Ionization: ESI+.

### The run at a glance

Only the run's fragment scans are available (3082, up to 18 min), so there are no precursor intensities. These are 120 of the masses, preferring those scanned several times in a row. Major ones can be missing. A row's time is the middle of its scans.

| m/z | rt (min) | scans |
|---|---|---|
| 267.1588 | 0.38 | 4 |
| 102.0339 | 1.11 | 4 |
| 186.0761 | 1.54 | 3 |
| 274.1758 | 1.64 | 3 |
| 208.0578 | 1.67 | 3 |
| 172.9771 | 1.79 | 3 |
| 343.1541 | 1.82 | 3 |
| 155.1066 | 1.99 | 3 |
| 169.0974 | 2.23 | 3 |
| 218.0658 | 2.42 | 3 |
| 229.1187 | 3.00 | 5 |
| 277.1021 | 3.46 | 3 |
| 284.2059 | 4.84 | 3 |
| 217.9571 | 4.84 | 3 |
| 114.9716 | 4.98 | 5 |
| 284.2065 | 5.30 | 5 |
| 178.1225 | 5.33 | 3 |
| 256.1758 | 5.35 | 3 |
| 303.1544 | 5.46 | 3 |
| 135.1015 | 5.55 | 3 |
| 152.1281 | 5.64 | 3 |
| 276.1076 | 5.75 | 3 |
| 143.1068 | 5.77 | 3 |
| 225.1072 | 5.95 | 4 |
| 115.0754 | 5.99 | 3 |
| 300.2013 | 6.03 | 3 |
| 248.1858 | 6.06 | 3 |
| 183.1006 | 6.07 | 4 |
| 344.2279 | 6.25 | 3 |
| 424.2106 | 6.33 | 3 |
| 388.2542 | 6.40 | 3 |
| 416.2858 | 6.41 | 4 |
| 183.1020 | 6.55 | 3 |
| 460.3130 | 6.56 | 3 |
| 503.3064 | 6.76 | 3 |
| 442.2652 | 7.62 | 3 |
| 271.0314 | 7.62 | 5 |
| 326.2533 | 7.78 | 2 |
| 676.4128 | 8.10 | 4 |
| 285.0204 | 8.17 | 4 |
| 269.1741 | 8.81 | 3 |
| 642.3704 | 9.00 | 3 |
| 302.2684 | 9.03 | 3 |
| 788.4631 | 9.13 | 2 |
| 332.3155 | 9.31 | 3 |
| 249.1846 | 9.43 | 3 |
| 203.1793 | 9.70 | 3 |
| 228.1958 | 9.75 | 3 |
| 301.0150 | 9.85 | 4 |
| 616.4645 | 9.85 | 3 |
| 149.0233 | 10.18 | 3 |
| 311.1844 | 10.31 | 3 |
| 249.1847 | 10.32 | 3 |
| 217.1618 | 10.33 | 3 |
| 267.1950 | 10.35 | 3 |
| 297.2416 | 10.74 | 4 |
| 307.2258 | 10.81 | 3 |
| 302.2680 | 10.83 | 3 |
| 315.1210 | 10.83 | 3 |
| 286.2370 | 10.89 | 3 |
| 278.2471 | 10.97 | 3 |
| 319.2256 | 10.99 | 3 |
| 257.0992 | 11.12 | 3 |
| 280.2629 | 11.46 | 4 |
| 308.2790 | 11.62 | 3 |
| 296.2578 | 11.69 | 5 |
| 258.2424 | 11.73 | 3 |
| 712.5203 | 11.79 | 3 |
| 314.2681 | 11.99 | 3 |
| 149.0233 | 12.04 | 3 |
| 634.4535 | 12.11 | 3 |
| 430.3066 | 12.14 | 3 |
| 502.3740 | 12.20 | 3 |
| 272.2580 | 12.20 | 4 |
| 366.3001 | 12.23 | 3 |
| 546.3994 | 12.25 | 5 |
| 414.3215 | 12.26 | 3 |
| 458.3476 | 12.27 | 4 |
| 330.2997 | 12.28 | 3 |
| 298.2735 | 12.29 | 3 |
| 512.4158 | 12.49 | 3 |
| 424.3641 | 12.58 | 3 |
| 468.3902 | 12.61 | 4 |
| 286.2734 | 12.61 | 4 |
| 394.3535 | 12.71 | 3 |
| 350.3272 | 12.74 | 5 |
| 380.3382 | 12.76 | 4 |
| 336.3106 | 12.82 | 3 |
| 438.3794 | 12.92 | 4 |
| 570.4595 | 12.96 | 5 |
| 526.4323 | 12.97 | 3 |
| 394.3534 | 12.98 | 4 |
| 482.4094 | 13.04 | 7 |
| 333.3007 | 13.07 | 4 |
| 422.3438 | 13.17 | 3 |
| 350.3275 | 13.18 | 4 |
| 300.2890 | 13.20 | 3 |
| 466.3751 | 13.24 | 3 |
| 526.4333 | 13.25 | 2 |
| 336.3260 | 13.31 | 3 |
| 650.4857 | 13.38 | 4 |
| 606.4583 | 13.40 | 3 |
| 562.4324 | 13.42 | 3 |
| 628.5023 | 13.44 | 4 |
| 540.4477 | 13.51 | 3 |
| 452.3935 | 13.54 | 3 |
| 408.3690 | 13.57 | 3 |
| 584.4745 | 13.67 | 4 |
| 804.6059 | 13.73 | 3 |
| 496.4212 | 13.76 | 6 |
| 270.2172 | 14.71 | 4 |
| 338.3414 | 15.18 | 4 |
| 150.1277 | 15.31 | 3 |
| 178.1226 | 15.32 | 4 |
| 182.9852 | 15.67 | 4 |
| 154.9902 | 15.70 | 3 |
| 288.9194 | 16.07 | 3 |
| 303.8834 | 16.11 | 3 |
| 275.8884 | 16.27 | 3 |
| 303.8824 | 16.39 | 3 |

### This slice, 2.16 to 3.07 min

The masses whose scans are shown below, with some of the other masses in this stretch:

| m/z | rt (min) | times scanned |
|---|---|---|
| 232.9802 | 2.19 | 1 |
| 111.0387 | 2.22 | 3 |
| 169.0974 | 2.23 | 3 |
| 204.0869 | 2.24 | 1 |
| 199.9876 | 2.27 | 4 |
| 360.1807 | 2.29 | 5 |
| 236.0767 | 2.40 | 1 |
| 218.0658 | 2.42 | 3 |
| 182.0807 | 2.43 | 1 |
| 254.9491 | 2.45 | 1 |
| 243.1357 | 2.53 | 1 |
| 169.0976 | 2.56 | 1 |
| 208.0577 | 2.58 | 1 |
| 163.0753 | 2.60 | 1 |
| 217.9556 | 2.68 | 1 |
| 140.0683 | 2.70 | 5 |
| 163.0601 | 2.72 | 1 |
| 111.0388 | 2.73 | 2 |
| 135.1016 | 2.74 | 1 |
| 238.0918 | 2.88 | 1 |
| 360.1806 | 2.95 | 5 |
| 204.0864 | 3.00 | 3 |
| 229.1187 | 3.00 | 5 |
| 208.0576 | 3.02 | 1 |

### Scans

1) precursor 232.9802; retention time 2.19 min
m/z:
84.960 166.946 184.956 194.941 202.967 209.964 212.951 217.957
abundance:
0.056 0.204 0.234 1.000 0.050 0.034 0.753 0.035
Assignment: Reads as inorganic or metal-containing ion.

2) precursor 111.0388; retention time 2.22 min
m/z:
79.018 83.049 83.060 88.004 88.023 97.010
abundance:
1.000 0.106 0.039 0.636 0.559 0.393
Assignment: No confident formula. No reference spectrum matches.

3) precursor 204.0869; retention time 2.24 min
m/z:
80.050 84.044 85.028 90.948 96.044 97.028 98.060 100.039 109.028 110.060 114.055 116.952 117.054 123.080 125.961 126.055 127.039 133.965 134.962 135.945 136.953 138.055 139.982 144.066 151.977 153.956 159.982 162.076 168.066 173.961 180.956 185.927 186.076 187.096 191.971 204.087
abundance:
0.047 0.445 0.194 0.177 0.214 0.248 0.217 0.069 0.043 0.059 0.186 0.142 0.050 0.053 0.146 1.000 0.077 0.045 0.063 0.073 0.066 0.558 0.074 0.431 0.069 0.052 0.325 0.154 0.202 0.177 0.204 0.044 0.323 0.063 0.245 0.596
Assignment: Tentatively N-acetylglucosamine, CC(=O)NC1C(O)OC(CO)C(O)C1O or a related isomer (C8H15NO6, [M+H-H2O]+). Class: Organooxygen compounds.
Annotated peaks: m/z 80.050 C5H6N+; m/z 84.044 C4H6NO+; m/z 85.028 C4H5O2+; m/z 96.044 C5H6NO+; m/z 97.028 C5H5O2+; m/z 98.060 C5H8NO+; m/z 100.039 C4H6NO2+; m/z 109.028 C6H5O2+; m/z 110.060 C6H8NO+; m/z 114.055 C5H8NO2+; m/z 117.054 C5H9O3+; m/z 126.055 C6H8NO2+; m/z 127.039 C6H7O3+; m/z 138.055 C7H8NO2+; m/z 144.066 C6H10NO3+; m/z 162.076 C6H12NO4+; m/z 168.066 C8H10NO3+; m/z 186.076 C8H12NO4+; m/z 204.087 C8H14NO5+ (precursor)

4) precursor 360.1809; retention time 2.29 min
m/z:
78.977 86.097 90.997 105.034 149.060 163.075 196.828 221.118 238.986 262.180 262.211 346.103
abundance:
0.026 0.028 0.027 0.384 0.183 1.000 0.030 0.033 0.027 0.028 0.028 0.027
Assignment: Tentatively Di(propylene glycol) dibenzoate, CC(COCC(C)OC(=O)c1ccccc1)OC(=O)c1ccccc1 or a related isomer (C20H22O5, [M+NH4]+).
Structure candidates for C20H22O5 [M+NH4]+, most likely first: 0.37 Di(propylene glycol) dibenzoate, CC(COCC(C)OC(=O)c1ccccc1)OC(=O)c1ccccc1; 0.16 2-(2-benzoyloxypropoxy)propyl benzoate, CC(COC(=O)c1ccccc1)OCC(C)OC(=O)c1ccccc1; 0.10 2-(1-benzoyloxypropan-2-yloxy)propyl benzoate, CC(COC(=O)c1ccccc1)OC(C)COC(=O)c1ccccc1; 0.08 3-(3-benzoyloxypropoxy)propyl benzoate, O=C(OCCCOCCCOC(=O)c1ccccc1)c1ccccc1; 0.29 none of these
Annotated peaks: m/z 105.034 C7H5O+; m/z 149.060 C9H9O2+; m/z 163.075 C10H11O2+

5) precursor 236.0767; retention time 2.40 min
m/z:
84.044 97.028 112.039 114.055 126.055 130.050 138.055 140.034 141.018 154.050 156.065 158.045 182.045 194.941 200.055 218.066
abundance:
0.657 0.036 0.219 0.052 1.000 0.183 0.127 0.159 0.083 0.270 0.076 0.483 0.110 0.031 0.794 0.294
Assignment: Likely formula C8H13NO7 ([M+H]+, ion C8H14NO7+).
Structure candidates for C8H13NO7 [M+H]+, most likely first: 0.21 N-Acetyltalosaminuronic acid, CC(=O)NC1C(O)OC(C(=O)O)C(O)C1O; 0.07 5-acetamido-2,3,4-trihydroxy-6-oxohexanoic acid, CC(=O)NC(C=O)C(O)C(O)C(O)C(=O)O; 0.04 6-acetamido-3,4,6-trihydroxyoxane-2-carboxylic acid, CC(=O)NC1(O)CC(O)C(O)C(C(=O)O)O1; 0.68 none of these
Annotated peaks: m/z 84.044 C4H6NO+; m/z 112.039 C5H6NO2+; m/z 114.055 C5H8NO2+; m/z 126.055 C6H8NO2+; m/z 130.050 C5H8NO3+; m/z 138.055 C7H8NO2+; m/z 140.034 C6H6NO3+; m/z 141.018 C6H5O4+; m/z 154.050 C7H8NO3+; m/z 156.065 C7H10NO3+; m/z 158.045 C6H8NO4+; m/z 182.045 C8H8NO4+; m/z 200.055 C8H10NO5+; m/z 218.066 C8H12NO6+

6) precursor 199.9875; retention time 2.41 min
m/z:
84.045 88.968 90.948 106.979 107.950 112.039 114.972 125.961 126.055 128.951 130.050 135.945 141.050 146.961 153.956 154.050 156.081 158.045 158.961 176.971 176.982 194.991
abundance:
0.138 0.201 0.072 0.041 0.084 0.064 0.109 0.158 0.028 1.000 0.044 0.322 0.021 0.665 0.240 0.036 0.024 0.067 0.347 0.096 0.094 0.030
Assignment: Reads as inorganic or metal-containing ion.

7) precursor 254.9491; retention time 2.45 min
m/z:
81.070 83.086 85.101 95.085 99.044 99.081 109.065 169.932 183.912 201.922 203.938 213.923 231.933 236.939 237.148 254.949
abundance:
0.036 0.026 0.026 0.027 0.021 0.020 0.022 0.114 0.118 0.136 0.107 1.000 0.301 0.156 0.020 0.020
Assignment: Reads as inorganic or metal-containing ion.

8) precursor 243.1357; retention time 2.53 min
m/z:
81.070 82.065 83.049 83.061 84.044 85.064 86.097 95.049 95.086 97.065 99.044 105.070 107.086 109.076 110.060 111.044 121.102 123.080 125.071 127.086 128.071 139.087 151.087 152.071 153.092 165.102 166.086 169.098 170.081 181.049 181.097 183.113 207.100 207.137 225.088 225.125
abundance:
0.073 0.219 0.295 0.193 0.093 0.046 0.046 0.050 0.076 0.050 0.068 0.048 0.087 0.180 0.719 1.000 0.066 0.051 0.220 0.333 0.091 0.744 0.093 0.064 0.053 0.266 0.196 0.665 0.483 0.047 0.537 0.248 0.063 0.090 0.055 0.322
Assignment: Precursor loses H2O to 225.125. Fragments with one fitting formula: 153.092 C9H13O2+, 139.087 C7H11N2O+, 125.071 C6H9N2O+, 121.102 C9H13+, 109.076 C6H9N2+, 107.086 C8H11+, 95.086 C7H11+, 95.049 C6H7O+, 84.044 C4H6NO+, 83.061 C4H7N2+, 83.049 C5H7O+, 82.065 C5H8N+, 81.070 C6H9+. No confident formula. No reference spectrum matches.

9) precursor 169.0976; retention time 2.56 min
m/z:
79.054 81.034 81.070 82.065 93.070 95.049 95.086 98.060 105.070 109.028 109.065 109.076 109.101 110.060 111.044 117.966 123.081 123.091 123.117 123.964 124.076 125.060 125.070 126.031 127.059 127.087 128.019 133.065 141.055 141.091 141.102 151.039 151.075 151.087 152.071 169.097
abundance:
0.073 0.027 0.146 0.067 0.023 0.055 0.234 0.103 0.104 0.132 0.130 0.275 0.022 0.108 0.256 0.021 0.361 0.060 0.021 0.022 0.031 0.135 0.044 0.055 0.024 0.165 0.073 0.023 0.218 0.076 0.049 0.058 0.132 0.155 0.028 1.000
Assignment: Composition C8H13N2O2+; not identified further.
Annotated peaks: m/z 79.054 C6H7+; m/z 81.034 C5H5O+; m/z 81.070 C6H9+; m/z 82.065 C5H8N+; m/z 93.070 C7H9+; m/z 95.049 C6H7O+; m/z 95.086 C7H11+; m/z 98.060 C5H8NO+; m/z 109.028 C6H5O2+; m/z 109.065 C7H9O+; m/z 109.076 C6H9N2+; m/z 110.060 C6H8NO+; m/z 111.044 C6H7O2+; m/z 123.091 C7H11N2+; m/z 124.076 C7H10NO+; m/z 125.060 C7H9O2+; m/z 125.070 C6H9N2O+; m/z 127.087 C6H11N2O+; m/z 141.102 C7H13N2O+; m/z 151.087 C8H11N2O+; m/z 152.071 C8H10NO2+; m/z 169.097 C8H13N2O2+ (precursor)

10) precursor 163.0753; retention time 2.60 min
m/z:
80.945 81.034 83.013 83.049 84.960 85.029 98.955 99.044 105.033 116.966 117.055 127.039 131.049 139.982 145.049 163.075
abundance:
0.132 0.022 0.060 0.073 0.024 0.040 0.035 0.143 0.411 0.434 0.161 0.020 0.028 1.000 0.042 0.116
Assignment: Composition C10H11O2+; not identified further. May be an in-source fragment. Much of the strong signal is not assigned to this ion.

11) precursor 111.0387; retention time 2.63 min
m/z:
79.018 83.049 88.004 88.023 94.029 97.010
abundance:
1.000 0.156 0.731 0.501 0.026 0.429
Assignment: No confident formula. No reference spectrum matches.

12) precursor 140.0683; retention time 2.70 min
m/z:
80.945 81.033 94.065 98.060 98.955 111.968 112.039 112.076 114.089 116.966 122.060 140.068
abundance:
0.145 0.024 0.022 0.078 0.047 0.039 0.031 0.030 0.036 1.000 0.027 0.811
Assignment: Reads as inorganic or metal-containing ion.

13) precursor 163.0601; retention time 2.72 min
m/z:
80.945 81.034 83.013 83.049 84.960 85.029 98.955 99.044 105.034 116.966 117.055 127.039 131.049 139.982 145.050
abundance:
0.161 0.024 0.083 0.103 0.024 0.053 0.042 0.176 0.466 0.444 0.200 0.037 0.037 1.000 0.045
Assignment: Composition C6H11O5+; not identified further. Much of the strong signal is not assigned to this ion.

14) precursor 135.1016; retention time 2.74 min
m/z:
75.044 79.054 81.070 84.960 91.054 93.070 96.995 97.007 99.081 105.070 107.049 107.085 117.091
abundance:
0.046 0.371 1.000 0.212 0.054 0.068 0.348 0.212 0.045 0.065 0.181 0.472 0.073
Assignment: Likely formula C6H14O3 ([M+H]+, ion C6H15O3+).

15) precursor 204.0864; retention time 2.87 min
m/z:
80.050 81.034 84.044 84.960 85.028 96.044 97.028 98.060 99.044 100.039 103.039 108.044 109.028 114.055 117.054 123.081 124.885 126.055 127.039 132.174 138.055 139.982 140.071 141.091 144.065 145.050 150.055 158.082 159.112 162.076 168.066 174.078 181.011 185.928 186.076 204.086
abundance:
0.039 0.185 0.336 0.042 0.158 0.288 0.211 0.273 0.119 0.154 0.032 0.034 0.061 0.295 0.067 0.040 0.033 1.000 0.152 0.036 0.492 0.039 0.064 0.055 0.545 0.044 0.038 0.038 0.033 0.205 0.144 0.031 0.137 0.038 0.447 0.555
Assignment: Composition C8H14NO5+; not identified further.
Annotated peaks: m/z 81.034 C5H5O+; m/z 84.044 C4H6NO+; m/z 85.028 C4H5O2+; m/z 96.044 C5H6NO+; m/z 97.028 C5H5O2+; m/z 98.060 C5H8NO+; m/z 99.044 C5H7O2+; m/z 100.039 C4H6NO2+; m/z 109.028 C6H5O2+; m/z 114.055 C5H8NO2+; m/z 117.054 C5H9O3+; m/z 126.055 C6H8NO2+; m/z 127.039 C6H7O3+; m/z 138.055 C7H8NO2+; m/z 140.071 C7H10NO2+; m/z 144.065 C6H10NO3+; m/z 145.050 C6H9O4+; m/z 162.076 C6H12NO4+; m/z 168.066 C8H10NO3+; m/z 186.076 C8H12NO4+; m/z 204.086 C8H14NO5+ (precursor)

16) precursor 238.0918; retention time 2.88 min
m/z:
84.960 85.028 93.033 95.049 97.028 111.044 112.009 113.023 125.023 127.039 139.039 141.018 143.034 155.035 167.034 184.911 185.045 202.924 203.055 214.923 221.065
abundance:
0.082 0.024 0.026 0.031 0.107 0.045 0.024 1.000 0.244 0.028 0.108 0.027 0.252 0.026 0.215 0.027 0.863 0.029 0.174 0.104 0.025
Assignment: Likely formula C8H12O7 ([M+NH4]+, ion C8H16NO7+).
Structure candidates for C8H12O7 [M+NH4]+, most likely first: 0.18 O=C1OC(C(O)C(O)C(O)CO)C=C1O; 0.10 O=C1OC2C(O)CC1(O)OC2C(O)CO; 0.08 O=C(O)C1=CC(O)C(O)C(C(O)CO)O1 (in silico); 0.05 O=C(O)C(=O)CC1OCC(O)C(O)C1O; 0.05 O=C(O)C(=O)CC1OC(CO)C(O)C1O; 0.54 none of these
Annotated peaks: m/z 97.028 C5H5O2+; m/z 111.044 C6H7O2+; m/z 113.023 C5H5O3+; m/z 125.023 C6H5O3+; m/z 139.039 C7H7O3+; m/z 143.034 C6H7O4+; m/z 167.034 C8H7O4+; m/z 185.045 C8H9O5+; m/z 203.055 C8H11O6+

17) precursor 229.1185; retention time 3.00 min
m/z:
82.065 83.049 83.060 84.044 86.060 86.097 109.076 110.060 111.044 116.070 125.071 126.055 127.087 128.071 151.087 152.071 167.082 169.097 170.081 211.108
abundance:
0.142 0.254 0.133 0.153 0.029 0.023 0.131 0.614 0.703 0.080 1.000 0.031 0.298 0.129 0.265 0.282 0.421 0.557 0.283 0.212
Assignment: Ion formula probably C10H17N2O4+.
Annotated peaks: m/z 82.065 C5H8N+; m/z 83.049 C5H7O+; m/z 83.060 C4H7N2+; m/z 84.044 C4H6NO+; m/z 109.076 C6H9N2+; m/z 110.060 C6H8NO+; m/z 111.044 C6H7O2+; m/z 116.070 C5H10NO2+; m/z 125.071 C6H9N2O+; m/z 127.087 C6H11N2O+; m/z 128.071 C6H10NO2+; m/z 151.087 C8H11N2O+; m/z 152.071 C8H10NO2+; m/z 167.082 C8H11N2O2+; m/z 169.097 C8H13N2O2+; m/z 170.081 C8H12NO3+; m/z 211.108 C10H15N2O3+

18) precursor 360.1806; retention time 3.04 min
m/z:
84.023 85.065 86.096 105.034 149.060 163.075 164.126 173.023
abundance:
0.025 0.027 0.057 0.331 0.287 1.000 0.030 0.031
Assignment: Composition C20H26NO5+; not identified further. Class: Benzene and substituted derivatives.
Annotated peaks: m/z 105.034 C7H5O+; m/z 149.060 C9H9O2+; m/z 163.075 C10H11O2+

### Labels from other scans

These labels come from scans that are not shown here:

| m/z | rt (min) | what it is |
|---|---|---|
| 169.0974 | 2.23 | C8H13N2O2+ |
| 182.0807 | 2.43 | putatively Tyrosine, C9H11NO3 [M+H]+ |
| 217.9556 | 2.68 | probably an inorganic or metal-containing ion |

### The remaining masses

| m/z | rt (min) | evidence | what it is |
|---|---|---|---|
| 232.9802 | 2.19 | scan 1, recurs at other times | probably an inorganic or metal-containing ion (perhaps background, or a peak's tail) |
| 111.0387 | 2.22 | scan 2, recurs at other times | unassigned (perhaps background, or a peak's tail) |
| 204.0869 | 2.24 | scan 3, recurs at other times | tentatively N-acetylglucosamine or an isomer, C8H15NO6 [M+H-H2O]+ (perhaps background, or a peak's tail) |
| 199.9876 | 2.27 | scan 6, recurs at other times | probably an inorganic or metal-containing ion (perhaps background, or a peak's tail) |
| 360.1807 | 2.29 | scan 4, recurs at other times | tentatively Di(propylene glycol) dibenzoate or an isomer, C20H22O5 [M+NH4]+, usually a lab contaminant (perhaps background, or a peak's tail) |
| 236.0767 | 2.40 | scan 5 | probably C8H13NO7 [M+H]+ |
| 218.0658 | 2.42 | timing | probably [M+H-H2O]+ of the molecule that gives 236.0767 (C8H13NO7) |
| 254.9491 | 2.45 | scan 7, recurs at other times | probably an inorganic or metal-containing ion (perhaps background, or a peak's tail) |
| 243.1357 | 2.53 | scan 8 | unassigned |
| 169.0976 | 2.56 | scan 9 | C8H13N2O2+ |
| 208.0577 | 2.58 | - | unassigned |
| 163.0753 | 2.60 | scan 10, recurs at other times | probably C10H11O2+ (the spectrum may be mixed) (perhaps background, or a peak's tail) |
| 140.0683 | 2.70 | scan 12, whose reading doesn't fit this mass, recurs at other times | unassigned (perhaps background, or a peak's tail) |
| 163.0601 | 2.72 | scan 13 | probably C6H11O5+ (the spectrum may be mixed) |
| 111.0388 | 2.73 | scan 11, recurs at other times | unassigned (perhaps background, or a peak's tail) |
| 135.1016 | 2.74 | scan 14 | probably C6H14O3 [M+H]+ |
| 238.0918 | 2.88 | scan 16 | probably C8H12O7 [M+NH4]+ |
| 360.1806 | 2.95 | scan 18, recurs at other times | C20H26NO5+ (perhaps background, or a peak's tail) |
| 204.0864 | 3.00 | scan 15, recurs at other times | C8H14NO5+ (perhaps background, or a peak's tail) |
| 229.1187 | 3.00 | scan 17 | tentatively C10H17N2O4+ |
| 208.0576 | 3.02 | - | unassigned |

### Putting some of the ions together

- At 2.40 min, 2 masses probably come from one molecule, C8H13NO7: 236.0767 [M+H]+ and 218.0658 [M+H-H2O]+.